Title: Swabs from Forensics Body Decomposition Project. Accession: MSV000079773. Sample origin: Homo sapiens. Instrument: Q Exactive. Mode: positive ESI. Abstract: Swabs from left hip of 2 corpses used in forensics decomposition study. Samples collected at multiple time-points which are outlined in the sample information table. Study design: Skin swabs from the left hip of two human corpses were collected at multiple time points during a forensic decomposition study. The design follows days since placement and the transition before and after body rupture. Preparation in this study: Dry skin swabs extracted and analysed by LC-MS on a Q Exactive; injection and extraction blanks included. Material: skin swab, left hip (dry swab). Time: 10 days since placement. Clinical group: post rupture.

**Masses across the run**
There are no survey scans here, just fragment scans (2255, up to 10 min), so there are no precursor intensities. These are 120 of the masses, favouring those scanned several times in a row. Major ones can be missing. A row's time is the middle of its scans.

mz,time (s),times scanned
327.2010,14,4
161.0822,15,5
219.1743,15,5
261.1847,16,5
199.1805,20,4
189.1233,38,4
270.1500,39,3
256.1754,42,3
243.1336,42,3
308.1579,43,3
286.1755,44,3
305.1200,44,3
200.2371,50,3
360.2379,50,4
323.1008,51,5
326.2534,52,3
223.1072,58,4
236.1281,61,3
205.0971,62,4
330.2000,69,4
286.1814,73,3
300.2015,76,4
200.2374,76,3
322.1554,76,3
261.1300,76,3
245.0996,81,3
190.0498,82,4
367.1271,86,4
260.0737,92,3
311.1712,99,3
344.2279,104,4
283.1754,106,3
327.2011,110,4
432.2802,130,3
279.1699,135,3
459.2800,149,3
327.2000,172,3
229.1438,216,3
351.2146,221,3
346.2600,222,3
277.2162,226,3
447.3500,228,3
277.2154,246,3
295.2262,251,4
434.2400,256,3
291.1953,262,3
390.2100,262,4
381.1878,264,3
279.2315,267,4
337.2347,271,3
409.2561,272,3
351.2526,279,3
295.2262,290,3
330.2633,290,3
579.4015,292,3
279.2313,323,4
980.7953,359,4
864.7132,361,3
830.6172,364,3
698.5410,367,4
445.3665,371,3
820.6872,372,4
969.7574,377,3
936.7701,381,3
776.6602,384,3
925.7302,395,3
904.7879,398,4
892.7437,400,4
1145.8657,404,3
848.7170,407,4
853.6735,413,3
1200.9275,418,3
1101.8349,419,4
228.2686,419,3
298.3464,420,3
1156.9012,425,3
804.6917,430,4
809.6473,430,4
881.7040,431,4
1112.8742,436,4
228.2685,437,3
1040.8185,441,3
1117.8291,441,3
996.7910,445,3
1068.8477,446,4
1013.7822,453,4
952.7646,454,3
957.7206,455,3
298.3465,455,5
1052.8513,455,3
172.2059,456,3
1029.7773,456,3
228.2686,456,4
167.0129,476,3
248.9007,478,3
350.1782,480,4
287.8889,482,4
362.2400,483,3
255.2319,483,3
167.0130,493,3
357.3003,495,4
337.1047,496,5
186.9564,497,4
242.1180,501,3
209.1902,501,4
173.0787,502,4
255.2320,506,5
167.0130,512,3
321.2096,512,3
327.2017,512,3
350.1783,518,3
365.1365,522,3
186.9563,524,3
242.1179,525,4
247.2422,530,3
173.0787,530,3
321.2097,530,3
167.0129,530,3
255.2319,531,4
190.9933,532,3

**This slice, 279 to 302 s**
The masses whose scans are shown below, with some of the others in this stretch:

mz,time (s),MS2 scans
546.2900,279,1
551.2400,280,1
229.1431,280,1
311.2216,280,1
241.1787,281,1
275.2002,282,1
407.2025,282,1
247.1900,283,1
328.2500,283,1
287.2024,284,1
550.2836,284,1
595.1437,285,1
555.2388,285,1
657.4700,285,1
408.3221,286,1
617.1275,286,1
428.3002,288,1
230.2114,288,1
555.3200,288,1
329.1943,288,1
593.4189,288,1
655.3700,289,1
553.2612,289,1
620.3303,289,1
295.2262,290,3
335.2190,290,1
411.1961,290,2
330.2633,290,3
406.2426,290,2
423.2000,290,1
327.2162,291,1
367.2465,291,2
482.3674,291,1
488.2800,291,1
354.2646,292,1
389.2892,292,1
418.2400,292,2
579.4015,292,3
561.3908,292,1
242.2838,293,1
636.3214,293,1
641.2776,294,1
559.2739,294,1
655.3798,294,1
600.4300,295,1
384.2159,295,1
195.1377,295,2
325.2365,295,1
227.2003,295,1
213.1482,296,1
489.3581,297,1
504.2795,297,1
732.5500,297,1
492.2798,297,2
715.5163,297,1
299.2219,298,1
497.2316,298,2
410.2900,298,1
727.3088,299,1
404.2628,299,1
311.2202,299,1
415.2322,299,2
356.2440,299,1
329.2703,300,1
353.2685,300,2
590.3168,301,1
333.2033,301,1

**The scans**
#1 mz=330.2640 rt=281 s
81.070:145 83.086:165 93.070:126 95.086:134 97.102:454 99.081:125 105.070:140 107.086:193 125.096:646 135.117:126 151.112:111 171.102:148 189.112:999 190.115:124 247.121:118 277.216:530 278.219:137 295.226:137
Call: Ion C18H36NO4+, likely [M+NH4]+ of C18H32O4; structure open. Confidence 0.97. Likely class: Fatty Acyls.
Peak formulas, by exact mass:
- 295.226 = C18H31O3+ loss of H2O + NH3
- 277.216 = C18H29O2+ loss of 2 H2O + NH3
- 189.112 = C9H17O4+
- 171.102 = C9H15O3+
- 151.112 = C10H15O+
- 135.117 = C10H15+
- 125.096 = C8H13O+
- 107.086 = C8H11+
- 105.070 = C8H9+
- 99.081 = C6H11O+
- 97.102 = C7H13+
- 95.086 = C7H11+
- 93.070 = C7H9+
- 83.086 = C6H11+
- 81.070 = C6H9+

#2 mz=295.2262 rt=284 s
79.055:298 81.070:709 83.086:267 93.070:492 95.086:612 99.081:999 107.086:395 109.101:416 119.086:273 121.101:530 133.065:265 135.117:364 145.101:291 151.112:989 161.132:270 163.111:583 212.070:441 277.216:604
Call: Comes out with scan 1, and the two masses fit one molecule, C18H32O4, as [M+NH4]+ there and [M+H-H2O]+ here. So this ion is probably C18H31O3+.
Peak formulas, by exact mass:
- 277.216 = C18H29O2+ loss of H2O
- 163.111 = C11H15O+
- 161.132 = C12H17+
- 151.112 = C10H15O+
- 145.101 = C11H13+
- 135.117 = C10H15+
- 133.065 = C9H9O+
- 121.101 = C9H13+
- 119.086 = C9H11+
- 109.101 = C8H13+
- 107.086 = C8H11+
- 99.081 = C6H11O+
- 95.086 = C7H11+
- 93.070 = C7H9+
- 83.086 = C6H11+
- 81.070 = C6H9+
- 79.055 = C6H7+

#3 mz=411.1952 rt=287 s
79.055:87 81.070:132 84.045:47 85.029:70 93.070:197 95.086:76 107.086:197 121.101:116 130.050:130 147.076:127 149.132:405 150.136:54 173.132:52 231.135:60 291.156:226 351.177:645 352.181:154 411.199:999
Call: Ion C19H32NaO8+, likely [M+Na]+ of C19H32O8; structure open. Confidence 0.77.
Peak formulas, by exact mass:
- 411.199 = C19H32NaO8+ precursor
- 351.177 = C17H28NaO6+ loss of C2H4O2
- 291.156 = C15H24NaO4+
- 231.135 = C13H20NaO2+
- 173.132 = C13H17+
- 149.132 = C11H17+
- 121.101 = C9H13+
- 107.086 = C8H11+
- 95.086 = C7H11+
- 93.070 = C7H9+
- 85.029 = C4H5O2+
- 81.070 = C6H9+
- 79.055 = C6H7+

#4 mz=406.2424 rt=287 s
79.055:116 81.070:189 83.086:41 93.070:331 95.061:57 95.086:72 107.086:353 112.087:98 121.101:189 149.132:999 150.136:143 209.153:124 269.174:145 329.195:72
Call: Comes out with scan 3, and the two masses fit one molecule, C19H32O8, as [M+Na]+ there and [M+NH4]+ here. So this ion is probably C19H36NO8+.
Peak formulas, by exact mass:
- 329.195 = C17H29O6+ loss of C2H7NO2
- 269.174 = C15H25O4+
- 209.153 = C13H21O2+
- 149.132 = C11H17+
- 121.101 = C9H13+
- 107.086 = C8H11+
- 95.086 = C7H11+
- 93.070 = C7H9+
- 83.086 = C6H11+
- 81.070 = C6H9+
- 79.055 = C6H7+

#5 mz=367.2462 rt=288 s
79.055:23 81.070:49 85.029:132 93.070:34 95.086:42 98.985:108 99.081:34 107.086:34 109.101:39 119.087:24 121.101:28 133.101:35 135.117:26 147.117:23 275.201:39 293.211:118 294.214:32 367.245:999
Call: Low-mass fragments fit 147.117 C11H15+, 135.117 C10H15+, 121.101 C9H13+, 109.101 C8H13+, 107.086 C8H11+, 99.081 C6H11O+, 95.086 C7H11+, 93.070 C7H9+, 85.029 C4H5O2+, 81.070 C6H9+, 79.055 C6H7+. No confident formula. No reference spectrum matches.

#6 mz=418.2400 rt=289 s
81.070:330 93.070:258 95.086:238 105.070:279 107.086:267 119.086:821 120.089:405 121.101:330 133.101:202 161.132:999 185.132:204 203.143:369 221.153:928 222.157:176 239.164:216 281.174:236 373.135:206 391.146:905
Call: Ion C20H36NO8+, likely [M+NH4]+ of C20H32O8; structure open. Confidence 0.94.
Peak formulas, by exact mass:
- 281.174 = C16H25O4+
- 239.164 = C14H23O3+
- 221.153 = C14H21O2+
- 203.143 = C14H19O+
- 185.132 = C14H17+
- 161.132 = C12H17+
- 121.101 = C9H13+
- 119.086 = C9H11+
- 107.086 = C8H11+
- 105.070 = C8H9+
- 95.086 = C7H11+
- 93.070 = C7H9+
- 81.070 = C6H9+

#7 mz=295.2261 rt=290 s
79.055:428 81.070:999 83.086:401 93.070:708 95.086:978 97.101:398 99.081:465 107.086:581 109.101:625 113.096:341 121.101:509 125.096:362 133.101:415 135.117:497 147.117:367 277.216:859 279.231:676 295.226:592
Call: Comes out with scan 1, and together they fit one molecule, C18H32O4, as [M+NH4]+ there and [M+H-H2O]+ here. The ion is then C18H31O3+.
Peak formulas, by exact mass:
- 295.226 = C18H31O3+ precursor
- 277.216 = C18H29O2+ loss of H2O
- 147.117 = C11H15+
- 135.117 = C10H15+
- 125.096 = C8H13O+
- 121.101 = C9H13+
- 113.096 = C7H13O+
- 109.101 = C8H13+
- 107.086 = C8H11+
- 99.081 = C6H11O+
- 97.101 = C7H13+
- 95.086 = C7H11+
- 93.070 = C7H9+
- 83.086 = C6H11+
- 81.070 = C6H9+
- 79.055 = C6H7+

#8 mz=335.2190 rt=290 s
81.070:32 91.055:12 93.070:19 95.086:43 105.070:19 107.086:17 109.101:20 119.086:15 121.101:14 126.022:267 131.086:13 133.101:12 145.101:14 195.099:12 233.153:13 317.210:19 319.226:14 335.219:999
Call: Comes out with scan 1, and together they fit one molecule, C18H32O4, as [M+NH4]+ there and [M+Na]+ here. The ion is then C18H32NaO4+.

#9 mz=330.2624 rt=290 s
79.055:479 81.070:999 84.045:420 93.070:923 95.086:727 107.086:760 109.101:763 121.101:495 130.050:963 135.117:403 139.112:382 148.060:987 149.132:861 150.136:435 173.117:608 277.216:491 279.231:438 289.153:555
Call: Ion formula C18H36NO4+; adduct and structure open. Confidence 0.98.
Peak formulas, by exact mass:
- 277.216 = C18H29O2+ loss of 2 H2O + NH3
- 173.117 = C9H17O3+
- 149.132 = C11H17+
- 139.112 = C9H15O+
- 135.117 = C10H15+
- 121.101 = C9H13+
- 109.101 = C8H13+
- 107.086 = C8H11+
- 95.086 = C7H11+
- 93.070 = C7H9+
- 81.070 = C6H9+
- 79.055 = C6H7+

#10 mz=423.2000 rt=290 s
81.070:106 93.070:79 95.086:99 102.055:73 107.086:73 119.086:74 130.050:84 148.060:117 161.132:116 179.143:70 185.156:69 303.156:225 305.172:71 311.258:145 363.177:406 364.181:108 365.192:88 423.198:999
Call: Ion C20H32NaO8+, likely [M+Na]+ of C20H32O8; structure open. Confidence 0.95.
Peak formulas, by exact mass:
- 423.198 = C20H32NaO8+ precursor
- 365.192 = C18H30NaO6+ loss of C2H2O2
- 363.177 = C18H28NaO6+ loss of C2H4O2
- 305.172 = C16H26NaO4+
- 303.156 = C16H24NaO4+
- 179.143 = C12H19O+
- 161.132 = C12H17+
- 119.086 = C9H11+
- 107.086 = C8H11+
- 95.086 = C7H11+
- 93.070 = C7H9+
- 81.070 = C6H9+

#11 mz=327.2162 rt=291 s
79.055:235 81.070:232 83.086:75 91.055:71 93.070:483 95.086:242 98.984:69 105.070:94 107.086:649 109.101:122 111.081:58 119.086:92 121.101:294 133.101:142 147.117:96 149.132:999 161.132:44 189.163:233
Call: Ion C18H31O5+, likely [M+H]+ of C18H30O5; structure open. Confidence 0.96.
Peak formulas, by exact mass:
- 189.163 = C14H21+
- 161.132 = C12H17+
- 149.132 = C11H17+
- 147.117 = C11H15+
- 121.101 = C9H13+
- 119.086 = C9H11+
- 111.081 = C7H11O+
- 109.101 = C8H13+
- 107.086 = C8H11+
- 105.070 = C8H9+
- 95.086 = C7H11+
- 93.070 = C7H9+
- 91.055 = C7H7+
- 83.086 = C6H11+
- 81.070 = C6H9+
- 79.055 = C6H7+

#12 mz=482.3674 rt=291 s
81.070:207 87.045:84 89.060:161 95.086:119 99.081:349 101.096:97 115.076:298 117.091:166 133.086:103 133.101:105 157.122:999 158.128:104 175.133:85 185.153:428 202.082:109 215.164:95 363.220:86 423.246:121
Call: Ion C24H52NO8+, likely [M+NH4]+ of C24H48O8; structure open. This scan alone may not settle the call. Confidence 0.85.
Peak formulas, by exact mass:
- 215.164 = C12H23O3+
- 185.153 = C11H21O2+
- 175.133 = C9H19O3+
- 157.122 = C9H17O2+
- 117.091 = C6H13O2+
- 115.076 = C6H11O2+
- 101.096 = C6H13O+
- 99.081 = C6H11O+
- 95.086 = C7H11+
- 89.060 = C4H9O2+
- 87.045 = C4H7O2+
- 81.070 = C6H9+

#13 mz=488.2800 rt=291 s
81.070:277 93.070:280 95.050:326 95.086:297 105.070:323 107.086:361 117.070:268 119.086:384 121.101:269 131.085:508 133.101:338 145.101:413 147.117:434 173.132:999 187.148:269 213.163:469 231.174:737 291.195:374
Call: Low-mass fragments fit 173.132 C13H17+, 147.117 C11H15+, 145.101 C11H13+, 131.085 C10H11+, 121.101 C9H13+, 119.086 C9H11+, 117.070 C9H9+, 107.086 C8H11+, 105.070 C8H9+, 95.086 C7H11+, 95.050 C6H7O+, 93.070 C7H9+, 81.070 C6H9+. Formula candidates: C31H38NO4+, score 0.44. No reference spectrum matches.

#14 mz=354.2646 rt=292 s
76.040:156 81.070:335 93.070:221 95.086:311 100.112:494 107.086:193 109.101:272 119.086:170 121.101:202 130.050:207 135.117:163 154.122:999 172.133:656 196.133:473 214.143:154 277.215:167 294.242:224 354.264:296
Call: Ion formula C20H36NO4+; adduct and structure open. Confidence 0.98.
Peak formulas, by exact mass:
- 354.264 = C20H36NO4+ precursor
- 294.242 = C18H32NO2+ loss of C2H4O2
- 277.215 = C18H29O2+ loss of C2H7NO2
- 214.143 = C11H20NO3+
- 196.133 = C11H18NO2+
- 172.133 = C9H18NO2+
- 154.122 = C9H16NO+
- 135.117 = C10H15+
- 130.050 = C5H8NO3+
- 121.101 = C9H13+
- 119.086 = C9H11+
- 109.101 = C8H13+
- 107.086 = C8H11+
- 100.112 = C6H14N+
- 95.086 = C7H11+
- 93.070 = C7H9+
- 81.070 = C6H9+
- 76.040 = C2H6NO2+

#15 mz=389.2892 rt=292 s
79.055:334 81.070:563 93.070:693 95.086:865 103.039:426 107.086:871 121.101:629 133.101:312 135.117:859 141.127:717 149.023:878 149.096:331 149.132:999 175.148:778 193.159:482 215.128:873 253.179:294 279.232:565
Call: Ion C21H41O6+, likely [M+H]+ of C21H40O6; structure open. This scan alone may not settle the call. Confidence 0.89.
Peak formulas, by exact mass:
- 279.232 = C18H31O2+
- 215.128 = C11H19O4+
- 193.159 = C13H21O+
- 175.148 = C13H19+
- 149.132 = C11H17+
- 149.096 = C10H13O+
- 141.127 = C9H17O+
- 135.117 = C10H15+
- 121.101 = C9H13+
- 107.086 = C8H11+
- 103.039 = C4H7O3+
- 95.086 = C7H11+
- 93.070 = C7H9+
- 81.070 = C6H9+
- 79.055 = C6H7+

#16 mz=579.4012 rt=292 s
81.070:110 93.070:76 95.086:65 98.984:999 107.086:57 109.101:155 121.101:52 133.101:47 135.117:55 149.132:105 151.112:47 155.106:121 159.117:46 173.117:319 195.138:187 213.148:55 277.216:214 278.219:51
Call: Low-mass fragments fit 149.132 C11H17+, 135.117 C10H15+, 121.101 C9H13+, 109.101 C8H13+, 107.086 C8H11+, 95.086 C7H11+, 93.070 C7H9+, 81.070 C6H9+. Formula candidates: C30H60O8P+, score 0.41. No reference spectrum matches.

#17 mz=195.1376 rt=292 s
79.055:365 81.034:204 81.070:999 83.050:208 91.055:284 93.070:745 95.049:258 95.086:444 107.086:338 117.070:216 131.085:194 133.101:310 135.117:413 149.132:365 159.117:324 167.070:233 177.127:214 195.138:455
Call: Ion formula C12H19O2+; adduct and structure open. Confidence 1.00.
Peak formulas, by exact mass:
- 195.138 = C12H19O2+ precursor
- 177.127 = C12H17O+ loss of H2O
- 159.117 = C12H15+ loss of 2 H2O
- 149.132 = C11H17+ loss of CH2O2
- 135.117 = C10H15+ loss of C2H4O2
- 131.085 = C10H11+
- 117.070 = C9H9+
- 107.086 = C8H11+ loss of C4H8O2
- 95.086 = C7H11+
- 95.049 = C6H7O+
- 93.070 = C7H9+
- 91.055 = C7H7+
- 83.050 = C5H7O+
- 81.070 = C6H9+
- 81.034 = C5H5O+
- 79.055 = C6H7+

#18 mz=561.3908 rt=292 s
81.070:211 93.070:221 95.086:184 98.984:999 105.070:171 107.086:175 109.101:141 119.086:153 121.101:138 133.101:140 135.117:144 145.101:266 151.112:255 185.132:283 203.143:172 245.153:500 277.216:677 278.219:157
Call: Low-mass fragments fit 145.101 C11H13+, 135.117 C10H15+, 121.101 C9H13+, 119.086 C9H11+, 109.101 C8H13+, 107.086 C8H11+, 105.070 C8H9+, 95.086 C7H11+, 93.070 C7H9+, 81.070 C6H9+. Formula candidates: C30H58O7P+, score 0.50. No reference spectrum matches.

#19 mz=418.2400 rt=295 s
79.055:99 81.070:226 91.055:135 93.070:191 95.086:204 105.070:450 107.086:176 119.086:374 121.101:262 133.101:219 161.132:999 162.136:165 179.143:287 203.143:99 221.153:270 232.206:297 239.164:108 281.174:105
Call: Ion formula C20H36NO8+; adduct and structure open. Confidence 0.99. Likely class: Carboxylic acids and derivatives.
Peak formulas, by exact mass:
- 281.174 = C16H25O4+
- 239.164 = C14H23O3+
- 232.206 = C16H26N+
- 221.153 = C14H21O2+
- 203.143 = C14H19O+
- 179.143 = C12H19O+
- 161.132 = C12H17+
- 121.101 = C9H13+
- 119.086 = C9H11+
- 107.086 = C8H11+
- 105.070 = C8H9+
- 95.086 = C7H11+
- 93.070 = C7H9+
- 91.055 = C7H7+
- 81.070 = C6H9+
- 79.055 = C6H7+

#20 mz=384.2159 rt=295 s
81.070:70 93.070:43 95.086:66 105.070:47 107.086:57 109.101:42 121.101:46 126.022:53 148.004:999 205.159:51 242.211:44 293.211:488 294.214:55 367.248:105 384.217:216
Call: Ion C23H30NO4+; neutral C23H29NO4, RDBE 10; structure open.
Peak formulas, by exact mass:
- 384.217 = C23H30NO4+ precursor
- 205.159 = C14H21O+
- 121.101 = C9H13+
- 109.101 = C8H13+
- 107.086 = C8H11+
- 105.070 = C8H9+
- 95.086 = C7H11+
- 93.070 = C7H9+
- 81.070 = C6H9+

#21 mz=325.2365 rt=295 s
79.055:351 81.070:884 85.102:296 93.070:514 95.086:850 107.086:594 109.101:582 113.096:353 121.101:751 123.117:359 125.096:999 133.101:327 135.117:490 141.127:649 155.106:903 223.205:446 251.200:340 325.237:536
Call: Ion formula C19H33O4+; adduct and structure open. Confidence 0.99.
Peak formulas, by exact mass:
- 325.237 = C19H33O4+ precursor
- 251.200 = C16H27O2+ loss of C3H6O2
- 223.205 = C15H27O+
- 155.106 = C9H15O2+
- 141.127 = C9H17O+
- 135.117 = C10H15+
- 125.096 = C8H13O+
- 123.117 = C9H15+
- 121.101 = C9H13+
- 113.096 = C7H13O+
- 109.101 = C8H13+
- 107.086 = C8H11+
- 95.086 = C7H11+
- 93.070 = C7H9+
- 85.102 = C6H13+
- 81.070 = C6H9+
- 79.055 = C6H7+

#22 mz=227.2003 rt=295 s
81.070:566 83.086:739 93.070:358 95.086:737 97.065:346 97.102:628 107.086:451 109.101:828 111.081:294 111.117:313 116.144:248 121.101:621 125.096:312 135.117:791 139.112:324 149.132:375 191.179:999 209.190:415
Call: Ion C14H27O2+, likely [M+H]+ of C14H26O2; structure open. Confidence 0.96.
Peak formulas, by exact mass:
- 209.190 = C14H25O+ loss of H2O
- 191.179 = C14H23+ loss of 2 H2O
- 149.132 = C11H17+
- 139.112 = C9H15O+ loss of C5H12O
- 125.096 = C8H13O+
- 121.101 = C9H13+
- 111.117 = C8H15+
- 111.081 = C7H11O+
- 109.101 = C8H13+
- 107.086 = C8H11+
- 97.102 = C7H13+
- 97.065 = C6H9O+
- 95.086 = C7H11+
- 93.070 = C7H9+
- 83.086 = C6H11+
- 81.070 = C6H9+
Chance of each structure:
- delta-Tetradecalactone, CCCCCCCCCC1CCCC(=O)O1 as [M+H]+ (0.17)
- gamma-Tetradecalactone, CCCCCCCCCCC1CCC(=O)O1 as [M+H]+ (0.07)
- hydroxytetradecanoate, CCCCCCCCCCCC(O)CC(=O)O as [M+H-H2O]+ (0.06)
- not listed (0.70)

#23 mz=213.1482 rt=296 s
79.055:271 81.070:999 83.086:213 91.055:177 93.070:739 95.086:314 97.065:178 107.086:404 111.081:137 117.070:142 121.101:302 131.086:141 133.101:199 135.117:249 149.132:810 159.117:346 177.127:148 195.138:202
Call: Ion formula C12H21O3+; adduct and structure open. Confidence 1.00.
Peak formulas, by exact mass:
- 195.138 = C12H19O2+ loss of H2O
- 177.127 = C12H17O+ loss of 2 H2O
- 159.117 = C12H15+ loss of 3 H2O
- 149.132 = C11H17+ loss of CH2O2 + H2O
- 135.117 = C10H15+ loss of C2H6O3
- 131.086 = C10H11+
- 121.101 = C9H13+ loss of C3H8O3
- 117.070 = C9H9+
- 111.081 = C7H11O+
- 107.086 = C8H11+
- 97.065 = C6H9O+
- 95.086 = C7H11+
- 93.070 = C7H9+
- 91.055 = C7H7+
- 83.086 = C6H11+
- 81.070 = C6H9+
- 79.055 = C6H7+

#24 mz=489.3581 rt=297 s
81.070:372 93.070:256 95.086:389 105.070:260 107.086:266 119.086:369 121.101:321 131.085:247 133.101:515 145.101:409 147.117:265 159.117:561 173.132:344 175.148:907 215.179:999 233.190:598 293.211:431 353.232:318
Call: Ion formula C30H49O5+; adduct and structure open. Confidence 0.91.
Peak formulas, by exact mass:
- 353.232 = C20H33O5+
- 293.211 = C18H29O3+
- 233.190 = C16H25O+
- 215.179 = C16H23+
- 175.148 = C13H19+
- 173.132 = C13H17+
- 159.117 = C12H15+
- 147.117 = C11H15+
- 145.101 = C11H13+
- 131.085 = C10H11+
- 121.101 = C9H13+
- 119.086 = C9H11+
- 107.086 = C8H11+
- 105.070 = C8H9+
- 95.086 = C7H11+
- 93.070 = C7H9+
- 81.070 = C6H9+

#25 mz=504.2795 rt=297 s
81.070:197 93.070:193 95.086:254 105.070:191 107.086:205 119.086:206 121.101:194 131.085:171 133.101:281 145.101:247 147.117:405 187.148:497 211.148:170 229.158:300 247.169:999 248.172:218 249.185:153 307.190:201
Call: Ion C24H42NO10+, likely [M+NH4]+ of C24H38O10; structure open. Confidence 0.99.
Peak formulas, by exact mass:
- 307.190 = C18H27O4+
- 249.185 = C16H25O2+
- 247.169 = C16H23O2+
- 229.158 = C16H21O+
- 211.148 = C16H19+
- 187.148 = C14H19+
- 147.117 = C11H15+
- 145.101 = C11H13+
- 131.085 = C10H11+
- 121.101 = C9H13+
- 119.086 = C9H11+
- 107.086 = C8H11+
- 105.070 = C8H9+
- 95.086 = C7H11+
- 93.070 = C7H9+
- 81.070 = C6H9+

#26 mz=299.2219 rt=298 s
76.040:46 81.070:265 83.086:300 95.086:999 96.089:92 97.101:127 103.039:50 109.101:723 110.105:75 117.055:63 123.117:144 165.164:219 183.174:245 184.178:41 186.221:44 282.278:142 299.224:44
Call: Ion formula C17H31O4+; adduct and structure open. Confidence 0.99.
Peak formulas, by exact mass:
- 299.224 = C17H31O4+ precursor
- 183.174 = C12H23O+
- 165.164 = C12H21+
- 123.117 = C9H15+
- 117.055 = C5H9O3+
- 109.101 = C8H13+
- 103.039 = C4H7O3+
- 97.101 = C7H13+
- 95.086 = C7H11+
- 83.086 = C6H11+
- 81.070 = C6H9+

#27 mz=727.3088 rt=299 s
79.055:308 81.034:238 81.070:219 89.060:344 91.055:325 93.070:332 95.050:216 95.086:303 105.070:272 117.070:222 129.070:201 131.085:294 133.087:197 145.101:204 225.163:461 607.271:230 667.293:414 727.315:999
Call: Losses from the precursor: C2H4O2 to 667.293. Low-mass fragments fit 145.101 C11H13+, 131.085 C10H11+, 129.070 C10H9+, 117.070 C9H9+, 105.070 C8H9+, 95.086 C7H11+, 95.050 C6H7O+, 93.070 C7H9+, 91.055 C7H7+, 89.060 C4H9O2+, 81.070 C6H9+, 81.034 C5H5O+, 79.055 C6H7+. Commonly read as 91.055 (benzyl or tropylium), 89.060 (polyethylene glycol unit), though other structures fit. Formula candidates: C42H47O11+, score 0.24. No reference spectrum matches.

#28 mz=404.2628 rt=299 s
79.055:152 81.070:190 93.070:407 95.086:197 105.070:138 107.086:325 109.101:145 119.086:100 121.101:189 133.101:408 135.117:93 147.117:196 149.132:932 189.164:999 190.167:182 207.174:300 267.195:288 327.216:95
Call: Ion C20H38NO7+, likely [M+NH4]+ of C20H34O7; structure open. Confidence 0.98.
Peak formulas, by exact mass:
- 327.216 = C18H31O5+ loss of C2H7NO2
- 267.195 = C16H27O3+
- 207.174 = C14H23O+
- 189.164 = C14H21+
- 149.132 = C11H17+
- 147.117 = C11H15+
- 135.117 = C10H15+
- 121.101 = C9H13+
- 119.086 = C9H11+
- 109.101 = C8H13+
- 107.086 = C8H11+
- 105.070 = C8H9+
- 95.086 = C7H11+
- 93.070 = C7H9+
- 81.070 = C6H9+
- 79.055 = C6H7+

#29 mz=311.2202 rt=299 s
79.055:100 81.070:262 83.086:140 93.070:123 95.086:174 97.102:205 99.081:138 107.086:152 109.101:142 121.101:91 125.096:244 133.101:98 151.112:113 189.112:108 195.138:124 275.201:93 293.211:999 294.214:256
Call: Ion formula C18H31O4+; adduct and structure open. Confidence 1.00.
Peak formulas, by exact mass:
- 293.211 = C18H29O3+ loss of H2O
- 275.201 = C18H27O2+ loss of 2 H2O
- 195.138 = C12H19O2+
- 189.112 = C9H17O4+
- 151.112 = C10H15O+
- 125.096 = C8H13O+
- 121.101 = C9H13+
- 109.101 = C8H13+
- 107.086 = C8H11+
- 99.081 = C6H11O+
- 97.102 = C7H13+
- 95.086 = C7H11+
- 93.070 = C7H9+
- 83.086 = C6H11+
- 81.070 = C6H9+
- 79.055 = C6H7+

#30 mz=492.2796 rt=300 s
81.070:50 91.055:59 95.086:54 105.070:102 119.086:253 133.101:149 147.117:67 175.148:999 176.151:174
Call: Ion C23H42NO10+, likely [M+NH4]+ of C23H38O10; structure open. Confidence 0.95. Likely class: Carboxylic acids and derivatives.
Peak formulas, by exact mass:
- 175.148 = C13H19+
- 147.117 = C11H15+
- 119.086 = C9H11+
- 105.070 = C8H9+
- 95.086 = C7H11+
- 91.055 = C7H7+
- 81.070 = C6H9+

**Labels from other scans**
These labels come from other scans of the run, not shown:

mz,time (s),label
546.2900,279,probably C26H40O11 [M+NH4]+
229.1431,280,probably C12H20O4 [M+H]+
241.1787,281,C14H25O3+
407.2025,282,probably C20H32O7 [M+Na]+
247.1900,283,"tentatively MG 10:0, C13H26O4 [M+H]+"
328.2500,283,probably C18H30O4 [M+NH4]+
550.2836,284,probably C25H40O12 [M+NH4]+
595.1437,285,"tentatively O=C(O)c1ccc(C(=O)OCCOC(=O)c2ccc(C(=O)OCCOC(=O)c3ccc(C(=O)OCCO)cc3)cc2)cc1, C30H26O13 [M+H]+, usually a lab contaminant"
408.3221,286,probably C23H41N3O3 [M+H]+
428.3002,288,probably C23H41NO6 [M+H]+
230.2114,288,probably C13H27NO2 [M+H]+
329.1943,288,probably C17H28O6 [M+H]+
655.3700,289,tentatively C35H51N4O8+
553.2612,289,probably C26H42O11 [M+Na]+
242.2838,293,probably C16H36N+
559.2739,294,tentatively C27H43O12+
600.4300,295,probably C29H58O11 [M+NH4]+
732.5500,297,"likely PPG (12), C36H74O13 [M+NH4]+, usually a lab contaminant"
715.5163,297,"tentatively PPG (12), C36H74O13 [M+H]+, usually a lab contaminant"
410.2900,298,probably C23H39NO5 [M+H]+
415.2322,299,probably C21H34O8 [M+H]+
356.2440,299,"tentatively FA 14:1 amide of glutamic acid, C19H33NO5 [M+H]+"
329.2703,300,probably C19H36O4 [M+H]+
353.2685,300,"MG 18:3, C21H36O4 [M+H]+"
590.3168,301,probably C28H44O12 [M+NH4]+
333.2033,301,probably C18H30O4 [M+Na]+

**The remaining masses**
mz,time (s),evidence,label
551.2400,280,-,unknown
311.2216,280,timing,probably [M+H]+ of the molecule that gives 328.2500 (C18H30O4)
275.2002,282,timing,probably [M+H-2H2O]+ of the molecule that gives 328.2500 (C18H30O4)
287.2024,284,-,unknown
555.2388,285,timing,probably [M+Na]+ of the molecule that gives 550.2836 (C25H40O12)
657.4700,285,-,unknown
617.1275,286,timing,"probably [M+Na]+ of the molecule that gives 595.1437 (C30H26O13), usually a lab contaminant"
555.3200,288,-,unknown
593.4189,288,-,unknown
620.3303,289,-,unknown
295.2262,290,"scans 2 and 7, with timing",probably [M+H-H2O]+ of the molecule that gives 330.2633 (C18H32O4)
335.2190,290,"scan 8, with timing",probably [M+Na]+ of the molecule that gives 330.2633 (C18H32O4)
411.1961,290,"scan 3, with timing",probably [M+Na]+ of the molecule that gives 406.2426 (C19H32O8)
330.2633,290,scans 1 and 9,probably C18H32O4 [M+NH4]+
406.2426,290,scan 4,probably C19H32O8 [M+NH4]+
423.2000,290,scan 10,probably C20H32O8 [M+Na]+
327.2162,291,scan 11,probably C18H30O5 [M+H]+
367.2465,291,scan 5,unknown
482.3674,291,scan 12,probably C24H48O8 [M+NH4]+
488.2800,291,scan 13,unknown
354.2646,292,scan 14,C20H36NO4+
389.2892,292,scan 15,probably C21H40O6 [M+H]+
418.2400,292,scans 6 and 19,probably C20H32O8 [M+NH4]+
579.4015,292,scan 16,unknown
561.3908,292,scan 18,unknown
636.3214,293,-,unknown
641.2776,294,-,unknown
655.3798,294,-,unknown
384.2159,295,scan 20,C23H30NO4+
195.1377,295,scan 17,C12H19O2+
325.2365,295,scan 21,C19H33O4+
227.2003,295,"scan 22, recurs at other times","probably C14H26O2 [M+H]+ (perhaps background, or a peak's tail)"
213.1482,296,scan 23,C12H21O3+
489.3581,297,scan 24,C30H49O5+
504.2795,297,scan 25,probably C24H38O10 [M+NH4]+
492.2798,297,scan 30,probably C23H38O10 [M+NH4]+
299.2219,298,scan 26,C17H31O4+
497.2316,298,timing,probably [M+Na]+ of the molecule that gives 492.2798 (C23H38O10)
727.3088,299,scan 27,unknown
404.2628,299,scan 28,probably C20H34O7 [M+NH4]+
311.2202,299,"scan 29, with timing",probably [M+H]+ of the molecule that gives 333.2033 (C18H30O4)

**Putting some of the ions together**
- At 283 s, 3 masses probably come from one molecule, C18H30O4: 328.2500 [M+NH4]+, 311.2216 [M+H]+ and 275.2002 [M+H-2H2O]+.
- At 284 s, 2 masses probably come from one molecule, C25H40O12: 550.2836 [M+NH4]+ and 555.2388 [M+Na]+.
- At 285 s, 2 masses probably come from one molecule, tentatively O=C(O)c1ccc(C(=O)OCCOC(=O)c2ccc(C(=O)OCCOC(=O)c3ccc(C(=O)OCCO)cc3)cc2)cc1 (C30H26O13), usually a lab contaminant: 595.1437 [M+H]+ and 617.1275 [M+Na]+.
- At 290 s, 3 masses probably come from one molecule, C18H32O4: 330.2633 [M+NH4]+, 335.2190 [M+Na]+ and 295.2262 [M+H-H2O]+.
- At 290 s, 2 masses probably come from one molecule, C19H32O8: 406.2426 [M+NH4]+ and 411.1961 [M+Na]+.
- At 297 s, 2 masses probably come from one molecule, C23H38O10: 492.2798 [M+NH4]+ and 497.2316 [M+Na]+.
- At 301 s, 2 masses probably come from one molecule, C18H30O4: 333.2033 [M+Na]+ and 311.2202 [M+H]+.